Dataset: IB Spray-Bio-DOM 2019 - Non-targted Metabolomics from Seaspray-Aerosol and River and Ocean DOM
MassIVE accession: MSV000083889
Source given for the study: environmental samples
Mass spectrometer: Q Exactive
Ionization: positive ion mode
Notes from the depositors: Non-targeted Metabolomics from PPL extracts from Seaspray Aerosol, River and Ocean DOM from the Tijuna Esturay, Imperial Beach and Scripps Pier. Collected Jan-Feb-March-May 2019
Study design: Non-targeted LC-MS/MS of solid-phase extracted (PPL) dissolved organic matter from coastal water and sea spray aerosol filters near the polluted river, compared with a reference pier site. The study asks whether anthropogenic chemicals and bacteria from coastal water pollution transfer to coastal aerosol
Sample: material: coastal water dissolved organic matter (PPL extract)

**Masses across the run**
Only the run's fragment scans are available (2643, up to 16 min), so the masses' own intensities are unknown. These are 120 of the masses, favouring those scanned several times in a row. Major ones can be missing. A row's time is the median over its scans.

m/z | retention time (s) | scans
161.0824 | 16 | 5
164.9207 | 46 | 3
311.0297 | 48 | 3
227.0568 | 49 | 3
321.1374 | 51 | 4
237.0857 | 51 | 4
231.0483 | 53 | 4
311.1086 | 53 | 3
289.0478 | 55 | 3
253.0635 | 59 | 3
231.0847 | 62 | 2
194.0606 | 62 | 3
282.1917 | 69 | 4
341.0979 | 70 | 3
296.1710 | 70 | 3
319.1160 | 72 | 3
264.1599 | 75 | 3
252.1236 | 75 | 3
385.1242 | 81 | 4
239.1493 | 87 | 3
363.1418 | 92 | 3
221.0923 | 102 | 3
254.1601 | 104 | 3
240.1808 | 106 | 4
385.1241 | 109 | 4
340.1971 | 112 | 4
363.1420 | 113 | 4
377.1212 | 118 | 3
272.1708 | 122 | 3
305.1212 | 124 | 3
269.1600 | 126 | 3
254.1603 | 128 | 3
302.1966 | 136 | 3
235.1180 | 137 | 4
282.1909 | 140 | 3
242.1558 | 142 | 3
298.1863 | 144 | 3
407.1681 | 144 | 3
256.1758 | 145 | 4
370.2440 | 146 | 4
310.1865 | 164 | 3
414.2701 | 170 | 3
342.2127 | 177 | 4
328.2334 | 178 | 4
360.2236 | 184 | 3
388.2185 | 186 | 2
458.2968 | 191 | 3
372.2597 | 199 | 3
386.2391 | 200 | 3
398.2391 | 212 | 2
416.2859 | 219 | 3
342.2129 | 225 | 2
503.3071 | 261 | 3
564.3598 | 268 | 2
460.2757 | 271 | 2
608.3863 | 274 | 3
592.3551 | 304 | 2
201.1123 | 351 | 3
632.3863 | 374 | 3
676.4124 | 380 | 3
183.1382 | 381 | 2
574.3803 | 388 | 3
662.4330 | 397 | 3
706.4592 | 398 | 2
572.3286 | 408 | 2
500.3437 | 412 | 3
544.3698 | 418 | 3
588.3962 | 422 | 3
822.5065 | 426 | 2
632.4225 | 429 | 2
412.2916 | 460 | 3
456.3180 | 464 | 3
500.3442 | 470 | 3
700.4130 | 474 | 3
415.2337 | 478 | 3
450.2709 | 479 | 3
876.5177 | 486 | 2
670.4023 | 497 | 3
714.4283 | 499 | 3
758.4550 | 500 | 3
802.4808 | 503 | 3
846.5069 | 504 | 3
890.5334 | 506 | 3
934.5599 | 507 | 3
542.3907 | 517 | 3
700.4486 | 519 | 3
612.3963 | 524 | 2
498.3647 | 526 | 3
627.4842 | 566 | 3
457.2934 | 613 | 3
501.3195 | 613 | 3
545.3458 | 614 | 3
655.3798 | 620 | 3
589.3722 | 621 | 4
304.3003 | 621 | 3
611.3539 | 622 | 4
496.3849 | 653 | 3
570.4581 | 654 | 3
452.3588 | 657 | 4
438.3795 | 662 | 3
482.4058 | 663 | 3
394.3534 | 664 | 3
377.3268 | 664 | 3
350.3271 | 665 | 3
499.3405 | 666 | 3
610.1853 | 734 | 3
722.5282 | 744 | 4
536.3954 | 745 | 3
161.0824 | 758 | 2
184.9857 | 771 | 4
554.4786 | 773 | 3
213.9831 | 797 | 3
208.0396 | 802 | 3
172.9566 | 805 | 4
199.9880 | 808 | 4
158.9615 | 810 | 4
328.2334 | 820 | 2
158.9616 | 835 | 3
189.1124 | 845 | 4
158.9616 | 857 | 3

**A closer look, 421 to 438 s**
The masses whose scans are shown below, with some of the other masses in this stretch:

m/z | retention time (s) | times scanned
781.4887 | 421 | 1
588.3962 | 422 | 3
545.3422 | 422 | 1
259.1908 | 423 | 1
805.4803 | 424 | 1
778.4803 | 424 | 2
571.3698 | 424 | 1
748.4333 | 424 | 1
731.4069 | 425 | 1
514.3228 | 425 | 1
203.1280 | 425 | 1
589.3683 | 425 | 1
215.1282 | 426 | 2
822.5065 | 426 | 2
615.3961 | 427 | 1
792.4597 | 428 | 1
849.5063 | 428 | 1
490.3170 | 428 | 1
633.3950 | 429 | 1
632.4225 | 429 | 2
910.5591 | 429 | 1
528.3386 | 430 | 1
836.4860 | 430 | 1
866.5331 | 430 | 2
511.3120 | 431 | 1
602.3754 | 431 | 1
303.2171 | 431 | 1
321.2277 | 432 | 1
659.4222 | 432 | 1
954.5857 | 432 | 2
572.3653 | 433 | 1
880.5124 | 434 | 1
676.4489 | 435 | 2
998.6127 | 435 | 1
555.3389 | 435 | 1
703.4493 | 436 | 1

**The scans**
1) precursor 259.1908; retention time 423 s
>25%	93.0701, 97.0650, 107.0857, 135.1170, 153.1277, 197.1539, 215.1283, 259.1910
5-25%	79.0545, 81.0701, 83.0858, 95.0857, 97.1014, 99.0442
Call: Assigned ions: 197.1539 C12H21O2+, 153.1277 C10H17O+, 135.1170 C10H15+, 107.0857 C8H11+, 97.0650 C6H9O+, 93.0701 C7H9+. Level 3: related to the [M+H]+ ion of gamma-Decalactone, CCCCCCC1CCC(=O)O1, with +C4H8O2 (+88.0524 Da). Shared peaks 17, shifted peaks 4. Formula C14H26O4, [M+H]+. The link is tentative.

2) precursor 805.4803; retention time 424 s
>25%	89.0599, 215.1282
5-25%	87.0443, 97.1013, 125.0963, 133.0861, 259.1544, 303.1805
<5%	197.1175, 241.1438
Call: Assigned ions: 259.1544 C13H23O5+, 215.1282 C11H19O4+, 89.0599 C4H9O2+. Ion formula probably C37H73O18+. (p = 0.72)

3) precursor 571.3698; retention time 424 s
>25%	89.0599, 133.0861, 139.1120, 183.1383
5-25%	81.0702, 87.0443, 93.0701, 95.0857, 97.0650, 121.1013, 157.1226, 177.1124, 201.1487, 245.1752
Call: Assigned ions: 183.1383 C11H19O2+, 89.0599 C4H9O2+. Ion formula C27H55O12+; adduct and structure open. (p = 0.99)

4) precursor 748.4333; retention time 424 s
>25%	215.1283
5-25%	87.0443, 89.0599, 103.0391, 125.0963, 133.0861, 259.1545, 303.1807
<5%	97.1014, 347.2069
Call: Fragment formulas: 259.1545 C13H23O5+, 215.1283 C11H19O4+, 103.0391 C4H7O3+. Likely formula C33H62O17 ([M+NH4]+, ion C33H66NO17+). (p = 0.93).
Structure candidates for C33H62O17 [M+NH4]+, most likely first:
  21% O=C(O)CCCCCCCC(=O)OCCOCCOCCOCCOCCOCCOCCOCCOCCOCCOCCOCC(=O)O (in silico)
  79% none of these

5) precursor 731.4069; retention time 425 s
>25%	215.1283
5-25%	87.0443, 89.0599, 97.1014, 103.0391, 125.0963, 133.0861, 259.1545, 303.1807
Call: Appears at about the same time as scan 4, and the two masses fit one molecule, C33H62O17, as [M+NH4]+ there and [M+H]+ here. That would make the ion C33H63O17+.

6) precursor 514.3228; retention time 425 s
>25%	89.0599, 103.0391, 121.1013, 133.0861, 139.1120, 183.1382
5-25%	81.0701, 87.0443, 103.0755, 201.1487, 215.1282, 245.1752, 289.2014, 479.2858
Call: Assigned product ions: 183.1382 C11H19O2+, 139.1120 C9H15O+, 89.0599 C4H9O2+. Likely formula C23H44O11 ([M+NH4]+, ion C23H48NO11+). (p = 0.98)

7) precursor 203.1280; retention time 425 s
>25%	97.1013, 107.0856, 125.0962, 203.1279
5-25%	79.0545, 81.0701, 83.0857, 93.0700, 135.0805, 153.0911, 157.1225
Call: Fragments: 125.0962 C8H13O+, 107.0856 C8H11+, 97.1013 C7H13+. Tentatively COC(=O)CCCCCCCC(=O)O or a related isomer (C10H18O4, [M+H]+). (p = 0.52).
Structure candidates for C10H18O4 [M+H]+, most likely first:
  39% COC(=O)CCCCCCCC(=O)O
  9% Sebacic acid, O=C(O)CCCCCCCCC(=O)O
  52% none of these

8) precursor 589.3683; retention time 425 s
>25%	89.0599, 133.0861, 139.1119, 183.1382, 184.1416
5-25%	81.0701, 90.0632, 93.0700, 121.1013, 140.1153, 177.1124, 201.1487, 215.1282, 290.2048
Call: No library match. Formula: undetermined. Low-mass fragments fit 139.1119 C9H15O+, 121.1013 C9H13+, 93.0700 C7H9+, 89.0599 C4H9O2+, 81.0701 C6H9+.

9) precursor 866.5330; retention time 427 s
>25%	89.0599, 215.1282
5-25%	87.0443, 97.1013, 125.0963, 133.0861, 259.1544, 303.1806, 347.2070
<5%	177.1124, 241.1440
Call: Fragment formulas: 303.1806 C15H27O6+, 259.1544 C13H23O5+, 215.1282 C11H19O4+, 125.0963 C8H13O+, 89.0599 C4H9O2+, 87.0443 C4H7O2+. Likely formula C39H76O19 ([M+NH4]+, ion C39H80NO19+). (p = 0.96).
Structure candidates for C39H76O19 [M+NH4]+, most likely first:
  20% O=C(O)CCCCCCCC(=O)OCCOCCOCCOCCOCCOCCOCCOCCOCCOCCOCCOCCOCCOCCOCCO (in silico)
  80% none of these

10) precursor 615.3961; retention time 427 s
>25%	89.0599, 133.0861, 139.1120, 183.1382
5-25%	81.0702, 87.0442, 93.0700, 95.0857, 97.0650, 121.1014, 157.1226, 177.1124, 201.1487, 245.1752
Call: Fragments: 183.1382 C11H19O2+, 139.1120 C9H15O+, 121.1014 C9H13+, 89.0599 C4H9O2+. Ion formula C29H59O13+; adduct and structure open. (p = 0.98)

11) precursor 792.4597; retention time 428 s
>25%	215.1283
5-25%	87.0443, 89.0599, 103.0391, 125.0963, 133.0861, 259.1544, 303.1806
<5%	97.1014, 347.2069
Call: Assigned product ions: 215.1283 C11H19O4+, 103.0391 C4H7O3+, 89.0599 C4H9O2+. Likely formula C35H66O18 ([M+NH4]+, ion C35H70NO18+). (p = 0.90).
Structure candidates for C35H66O18 [M+NH4]+, most likely first:
  15% O=C(O)CCCCCCCC(=O)OCCOCCOCCOCCOCCOCCOCCOCCOCCOCCOCCOCCOCC(=O)O (in silico)
  85% none of these

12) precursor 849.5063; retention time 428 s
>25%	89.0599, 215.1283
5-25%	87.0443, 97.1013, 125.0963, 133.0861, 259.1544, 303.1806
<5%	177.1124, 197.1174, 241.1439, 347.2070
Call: Elutes with scan 9, and together they fit one molecule, C39H76O19, as [M+NH4]+ there and [M+H]+ here. That would make the ion C39H77O19+.

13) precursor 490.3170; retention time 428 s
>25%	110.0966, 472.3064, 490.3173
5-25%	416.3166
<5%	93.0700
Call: Assigned product ions: 472.3064 C28H42NO5+, 416.3166 C26H42NO3+, 110.0966 C7H12N+, 93.0700 C7H9+. Ion formula C28H44NO6+; adduct and structure open. (p = 1.00)

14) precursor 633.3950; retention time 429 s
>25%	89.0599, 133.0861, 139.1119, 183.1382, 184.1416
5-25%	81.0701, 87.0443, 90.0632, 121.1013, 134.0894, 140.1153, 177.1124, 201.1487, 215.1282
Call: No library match. Formula: undetermined. Low-mass fragments fit 139.1119 C9H15O+, 121.1013 C9H13+, 89.0599 C4H9O2+, 87.0443 C4H7O2+, 81.0701 C6H9+.

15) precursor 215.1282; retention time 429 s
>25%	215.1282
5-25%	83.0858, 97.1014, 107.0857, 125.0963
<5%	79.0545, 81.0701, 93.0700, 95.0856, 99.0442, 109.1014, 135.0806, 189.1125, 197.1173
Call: Fragments: 125.0963 C8H13O+, 97.1014 C7H13+. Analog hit: Azelaic acid | O=C(O)CCCCCCCC(=O)O | [M+H]+ | delta +26.0157 | +C2H2. 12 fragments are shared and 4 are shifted. Likely C11H18O4, observed as [M+H]+. Likely change: C2H2 more (two carbons and a double bond). The link is tentative.

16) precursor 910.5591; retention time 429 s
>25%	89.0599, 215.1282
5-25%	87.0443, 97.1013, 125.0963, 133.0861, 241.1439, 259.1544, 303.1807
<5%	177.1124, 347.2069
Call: Fragments: 303.1807 C15H27O6+, 259.1544 C13H23O5+, 215.1282 C11H19O4+, 125.0963 C8H13O+, 89.0599 C4H9O2+, 87.0443 C4H7O2+. Likely formula C41H80O20 ([M+NH4]+, ion C41H84NO20+). (p = 0.95). Likely class: Hydroxy acids and derivatives.
Structure candidates for C41H80O20 [M+NH4]+, most likely first:
  20% O=C(O)CCCCCCCC(=O)OCCOCCOCCOCCOCCOCCOCCOCCOCCOCCOCCOCCOCCOCCOCCOCCO (in silico)
  80% none of these

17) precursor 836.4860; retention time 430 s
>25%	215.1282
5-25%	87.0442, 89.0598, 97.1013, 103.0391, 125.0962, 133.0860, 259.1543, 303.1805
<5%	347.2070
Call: Peaks explained: 303.1805 C15H27O6+, 259.1543 C13H23O5+, 215.1282 C11H19O4+, 103.0391 C4H7O3+, 89.0598 C4H9O2+, 87.0442 C4H7O2+. Likely formula C37H70O19 ([M+NH4]+, ion C37H74NO19+). (p = 0.81).
Structure candidates for C37H70O19 [M+NH4]+, most likely first:
  16% O=C(O)CCCCCCCC(=O)OCCOCCOCCOCCOCCOCCOCCOCCOCCOCCOCCOCCOCCOCC(=O)O (in silico)
  84% none of these

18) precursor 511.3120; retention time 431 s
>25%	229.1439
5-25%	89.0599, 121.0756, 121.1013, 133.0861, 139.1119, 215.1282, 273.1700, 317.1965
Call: Peaks explained: 273.1700 C14H25O5+, 229.1439 C12H21O4+, 89.0599 C4H9O2+. Likely formula C24H46O11 ([M+H]+, ion C24H47O11+). (p = 0.92)

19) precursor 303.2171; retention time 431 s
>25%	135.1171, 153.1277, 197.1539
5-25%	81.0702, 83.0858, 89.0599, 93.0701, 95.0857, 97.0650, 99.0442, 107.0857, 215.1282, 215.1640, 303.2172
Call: Likely formula C16H30O5 ([M+H]+, ion C16H31O5+). This scan alone may not settle the call. (p = 0.75)

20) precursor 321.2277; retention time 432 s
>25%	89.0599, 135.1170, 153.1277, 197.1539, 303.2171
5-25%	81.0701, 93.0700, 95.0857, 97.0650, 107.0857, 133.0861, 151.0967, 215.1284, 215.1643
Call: Likely formula C16H32O6 ([M+H]+, ion C16H33O6+). (p = 0.92)

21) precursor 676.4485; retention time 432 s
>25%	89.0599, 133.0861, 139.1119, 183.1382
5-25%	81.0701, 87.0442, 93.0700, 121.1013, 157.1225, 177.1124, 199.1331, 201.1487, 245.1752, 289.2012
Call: Peaks explained: 183.1382 C11H19O2+, 139.1119 C9H15O+, 121.1013 C9H13+, 89.0599 C4H9O2+. Likely formula C31H62O14 ([M+NH4]+, ion C31H66NO14+). (p = 0.95)

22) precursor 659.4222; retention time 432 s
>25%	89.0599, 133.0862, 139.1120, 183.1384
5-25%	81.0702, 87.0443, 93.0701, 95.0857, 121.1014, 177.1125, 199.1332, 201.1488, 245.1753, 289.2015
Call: Elutes with scan 21, and the two masses fit one molecule, C31H62O14, as [M+NH4]+ there and [M+H]+ here. That would make the ion C31H63O14+.

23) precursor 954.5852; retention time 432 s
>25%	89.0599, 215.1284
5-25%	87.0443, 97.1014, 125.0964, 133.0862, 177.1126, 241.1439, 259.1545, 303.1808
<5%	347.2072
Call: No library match. Formula: undetermined. Low-mass fragments fit 125.0964 C8H13O+, 97.1014 C7H13+, 89.0599 C4H9O2+, 87.0443 C4H7O2+.

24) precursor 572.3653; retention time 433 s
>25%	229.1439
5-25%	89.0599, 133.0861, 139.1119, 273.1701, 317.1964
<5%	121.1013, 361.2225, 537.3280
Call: Peaks explained: 229.1439 C12H21O4+, 89.0599 C4H9O2+. Tentatively O=C(CCCCCCCCC(=O)OCCOCCOCCOCCO)OCCOCCOCCOCCO (C26H50O12, [M+NH4]+). (p = 0.67).
Structure candidates for C26H50O12 [M+NH4]+, most likely first:
  67% O=C(CCCCCCCCC(=O)OCCOCCOCCOCCO)OCCOCCOCCOCCO
  33% none of these

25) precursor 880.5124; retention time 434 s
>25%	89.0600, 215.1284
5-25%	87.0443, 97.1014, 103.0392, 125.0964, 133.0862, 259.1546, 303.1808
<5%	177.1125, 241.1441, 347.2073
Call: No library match. Formula: undetermined. Low-mass fragments fit 125.0964 C8H13O+, 103.0392 C4H7O3+, 97.1014 C7H13+, 89.0600 C4H9O2+, 87.0443 C4H7O2+.

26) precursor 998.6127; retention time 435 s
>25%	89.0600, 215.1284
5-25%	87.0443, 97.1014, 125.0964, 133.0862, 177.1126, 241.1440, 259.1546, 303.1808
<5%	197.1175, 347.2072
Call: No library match. Formula: undetermined. Low-mass fragments fit 125.0964 C8H13O+, 97.1014 C7H13+, 89.0600 C4H9O2+, 87.0443 C4H7O2+.

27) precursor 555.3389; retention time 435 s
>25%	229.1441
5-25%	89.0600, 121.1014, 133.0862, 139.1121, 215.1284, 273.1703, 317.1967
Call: Appears at about the same time as scan 24, and the two masses fit one molecule, C26H50O12, as [M+NH4]+ there and [M+H]+ here. Fragment formulas: 229.1441 C12H21O4+, 89.0600 C4H9O2+. Tentatively O=C(CCCCCCCCC(=O)OCCOCCOCCOCCO)OCCOCCOCCOCCO or a related isomer (C26H50O12, [M+H]+). (p = 0.52).
Structure candidates for C26H50O12 [M+H]+, most likely first:
  41% O=C(CCCCCCCCC(=O)OCCOCCOCCOCCO)OCCOCCOCCOCCO
  8% O=C(O)CCCCCCCCC(=O)OCCOCCOCCOCCOCCOCCOCCOCCO (in silico)
  51% none of these

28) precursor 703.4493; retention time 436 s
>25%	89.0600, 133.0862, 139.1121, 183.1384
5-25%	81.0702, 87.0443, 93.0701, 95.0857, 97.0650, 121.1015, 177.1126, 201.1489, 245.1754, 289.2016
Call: Ion formula C33H67O15+; adduct and structure open. Another ion of the same compound would help confirm this. (p = 0.91)

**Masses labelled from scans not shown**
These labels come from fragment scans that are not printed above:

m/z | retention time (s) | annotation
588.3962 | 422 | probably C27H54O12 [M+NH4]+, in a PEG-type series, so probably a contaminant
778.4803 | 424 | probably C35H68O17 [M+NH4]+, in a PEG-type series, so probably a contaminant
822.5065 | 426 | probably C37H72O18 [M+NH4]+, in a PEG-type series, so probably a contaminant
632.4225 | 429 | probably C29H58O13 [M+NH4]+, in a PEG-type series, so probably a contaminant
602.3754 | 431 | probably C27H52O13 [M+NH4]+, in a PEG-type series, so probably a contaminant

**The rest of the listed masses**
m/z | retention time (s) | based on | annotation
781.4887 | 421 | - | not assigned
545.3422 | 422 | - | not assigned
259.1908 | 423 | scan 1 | probably C14H26O4 [M+H]+
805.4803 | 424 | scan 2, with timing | probably [M+H]+ of the molecule that gives 822.5065 (C37H72O18), in a PEG-type series, so probably a contaminant
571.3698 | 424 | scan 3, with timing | probably [M+H]+ of the molecule that gives 588.3962 (C27H54O12), in a PEG-type series, so probably a contaminant
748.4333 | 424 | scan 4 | probably C33H62O17 [M+NH4]+, in a PEG-type series, so probably a contaminant
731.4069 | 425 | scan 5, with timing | probably [M+H]+ of the molecule that gives 748.4333 (C33H62O17), in a PEG-type series, so probably a contaminant
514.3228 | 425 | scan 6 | probably C23H44O11 [M+NH4]+, in a PEG-type series, so probably a contaminant
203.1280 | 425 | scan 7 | tentatively COC(=O)CCCCCCCC(=O)O or an isomer, C10H18O4 [M+H]+
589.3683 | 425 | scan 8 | not assigned
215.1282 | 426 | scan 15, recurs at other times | probably C11H18O4 [M+H]+ (perhaps background, or a peak's tail)
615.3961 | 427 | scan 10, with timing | probably [M+H]+ of the molecule that gives 632.4225 (C29H58O13), in a PEG-type series, so probably a contaminant
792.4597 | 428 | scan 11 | probably C35H66O18 [M+NH4]+, in a PEG-type series, so probably a contaminant
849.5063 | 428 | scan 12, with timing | probably [M+H]+ of the molecule that gives 866.5331 (C39H76O19), in a PEG-type series, so probably a contaminant
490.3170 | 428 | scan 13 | C28H44NO6+
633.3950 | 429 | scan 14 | not assigned
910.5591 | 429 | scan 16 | probably C41H80O20 [M+NH4]+, in a PEG-type series, so probably a contaminant
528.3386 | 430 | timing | probably [M+NH4]+ of the molecule that gives 511.3120 (C24H46O11)
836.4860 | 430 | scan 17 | probably C37H70O19 [M+NH4]+, in a PEG-type series, so probably a contaminant
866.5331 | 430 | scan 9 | probably C39H76O19 [M+NH4]+, in a PEG-type series, so probably a contaminant
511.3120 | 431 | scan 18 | probably C24H46O11 [M+H]+
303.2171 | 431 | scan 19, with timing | probably [M+H-H2O]+ of the molecule that gives 321.2277 (C16H32O6)
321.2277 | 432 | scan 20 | probably C16H32O6 [M+H]+
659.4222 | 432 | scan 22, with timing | probably [M+H]+ of the molecule that gives 676.4489 (C31H62O14), in a PEG-type series, so probably a contaminant
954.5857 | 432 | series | likely an ethoxylated polymer, in a series 44.026 Da apart in neutral mass
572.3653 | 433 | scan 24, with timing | probably [M+NH4]+ of the molecule that gives 555.3389 (tentatively O=C(CCCCCCCCC(=O)OCCOCCOCCOCCO)OCCOCCOCCOCCO or an isomer), usually a lab contaminant
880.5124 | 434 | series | likely an ethoxylated polymer, in a series 44.026 Da apart in neutral mass
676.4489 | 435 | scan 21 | probably C31H62O14 [M+NH4]+, in a PEG-type series, so probably a contaminant
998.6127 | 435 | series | likely an ethoxylated polymer, in a series 44.026 Da apart in neutral mass
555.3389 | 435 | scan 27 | tentatively O=C(CCCCCCCCC(=O)OCCOCCOCCOCCO)OCCOCCOCCOCCO or an isomer, C26H50O12 [M+H]+, usually a lab contaminant
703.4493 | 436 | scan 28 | probably C33H67O15+, in a PEG-type series, so probably a contaminant

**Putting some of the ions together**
- At 422 s, 2 masses probably come from one molecule, C27H54O12, in a PEG-type series, so probably a contaminant: 588.3962 [M+NH4]+ and 571.3698 [M+H]+.
- At 424 s, 2 masses probably come from one molecule, C33H62O17, in a PEG-type series, so probably a contaminant: 748.4333 [M+NH4]+ and 731.4069 [M+H]+.
- At 426 s, 2 masses probably come from one molecule, C37H72O18, in a PEG-type series, so probably a contaminant: 822.5065 [M+NH4]+ and 805.4803 [M+H]+.
- At 429 s, 2 masses probably come from one molecule, C29H58O13, in a PEG-type series, so probably a contaminant: 632.4225 [M+NH4]+ and 615.3961 [M+H]+.
- At 430 s, 2 masses probably come from one molecule, C39H76O19, in a PEG-type series, so probably a contaminant: 866.5331 [M+NH4]+ and 849.5063 [M+H]+.
- At 431 s, 2 masses probably come from one molecule, C24H46O11: 511.3120 [M+H]+ and 528.3386 [M+NH4]+.
- At 432 s, 2 masses probably come from one molecule, C16H32O6: 321.2277 [M+H]+ and 303.2171 [M+H-H2O]+.
- At 435 s, 2 masses probably come from one molecule, C31H62O14, in a PEG-type series, so probably a contaminant: 676.4489 [M+NH4]+ and 659.4222 [M+H]+.
- At 435 s, 2 masses probably come from one molecule, tentatively O=C(CCCCCCCCC(=O)OCCOCCOCCOCCO)OCCOCCOCCOCCO or an isomer (C26H50O12), usually a lab contaminant: 555.3389 [M+H]+ and 572.3653 [M+NH4]+.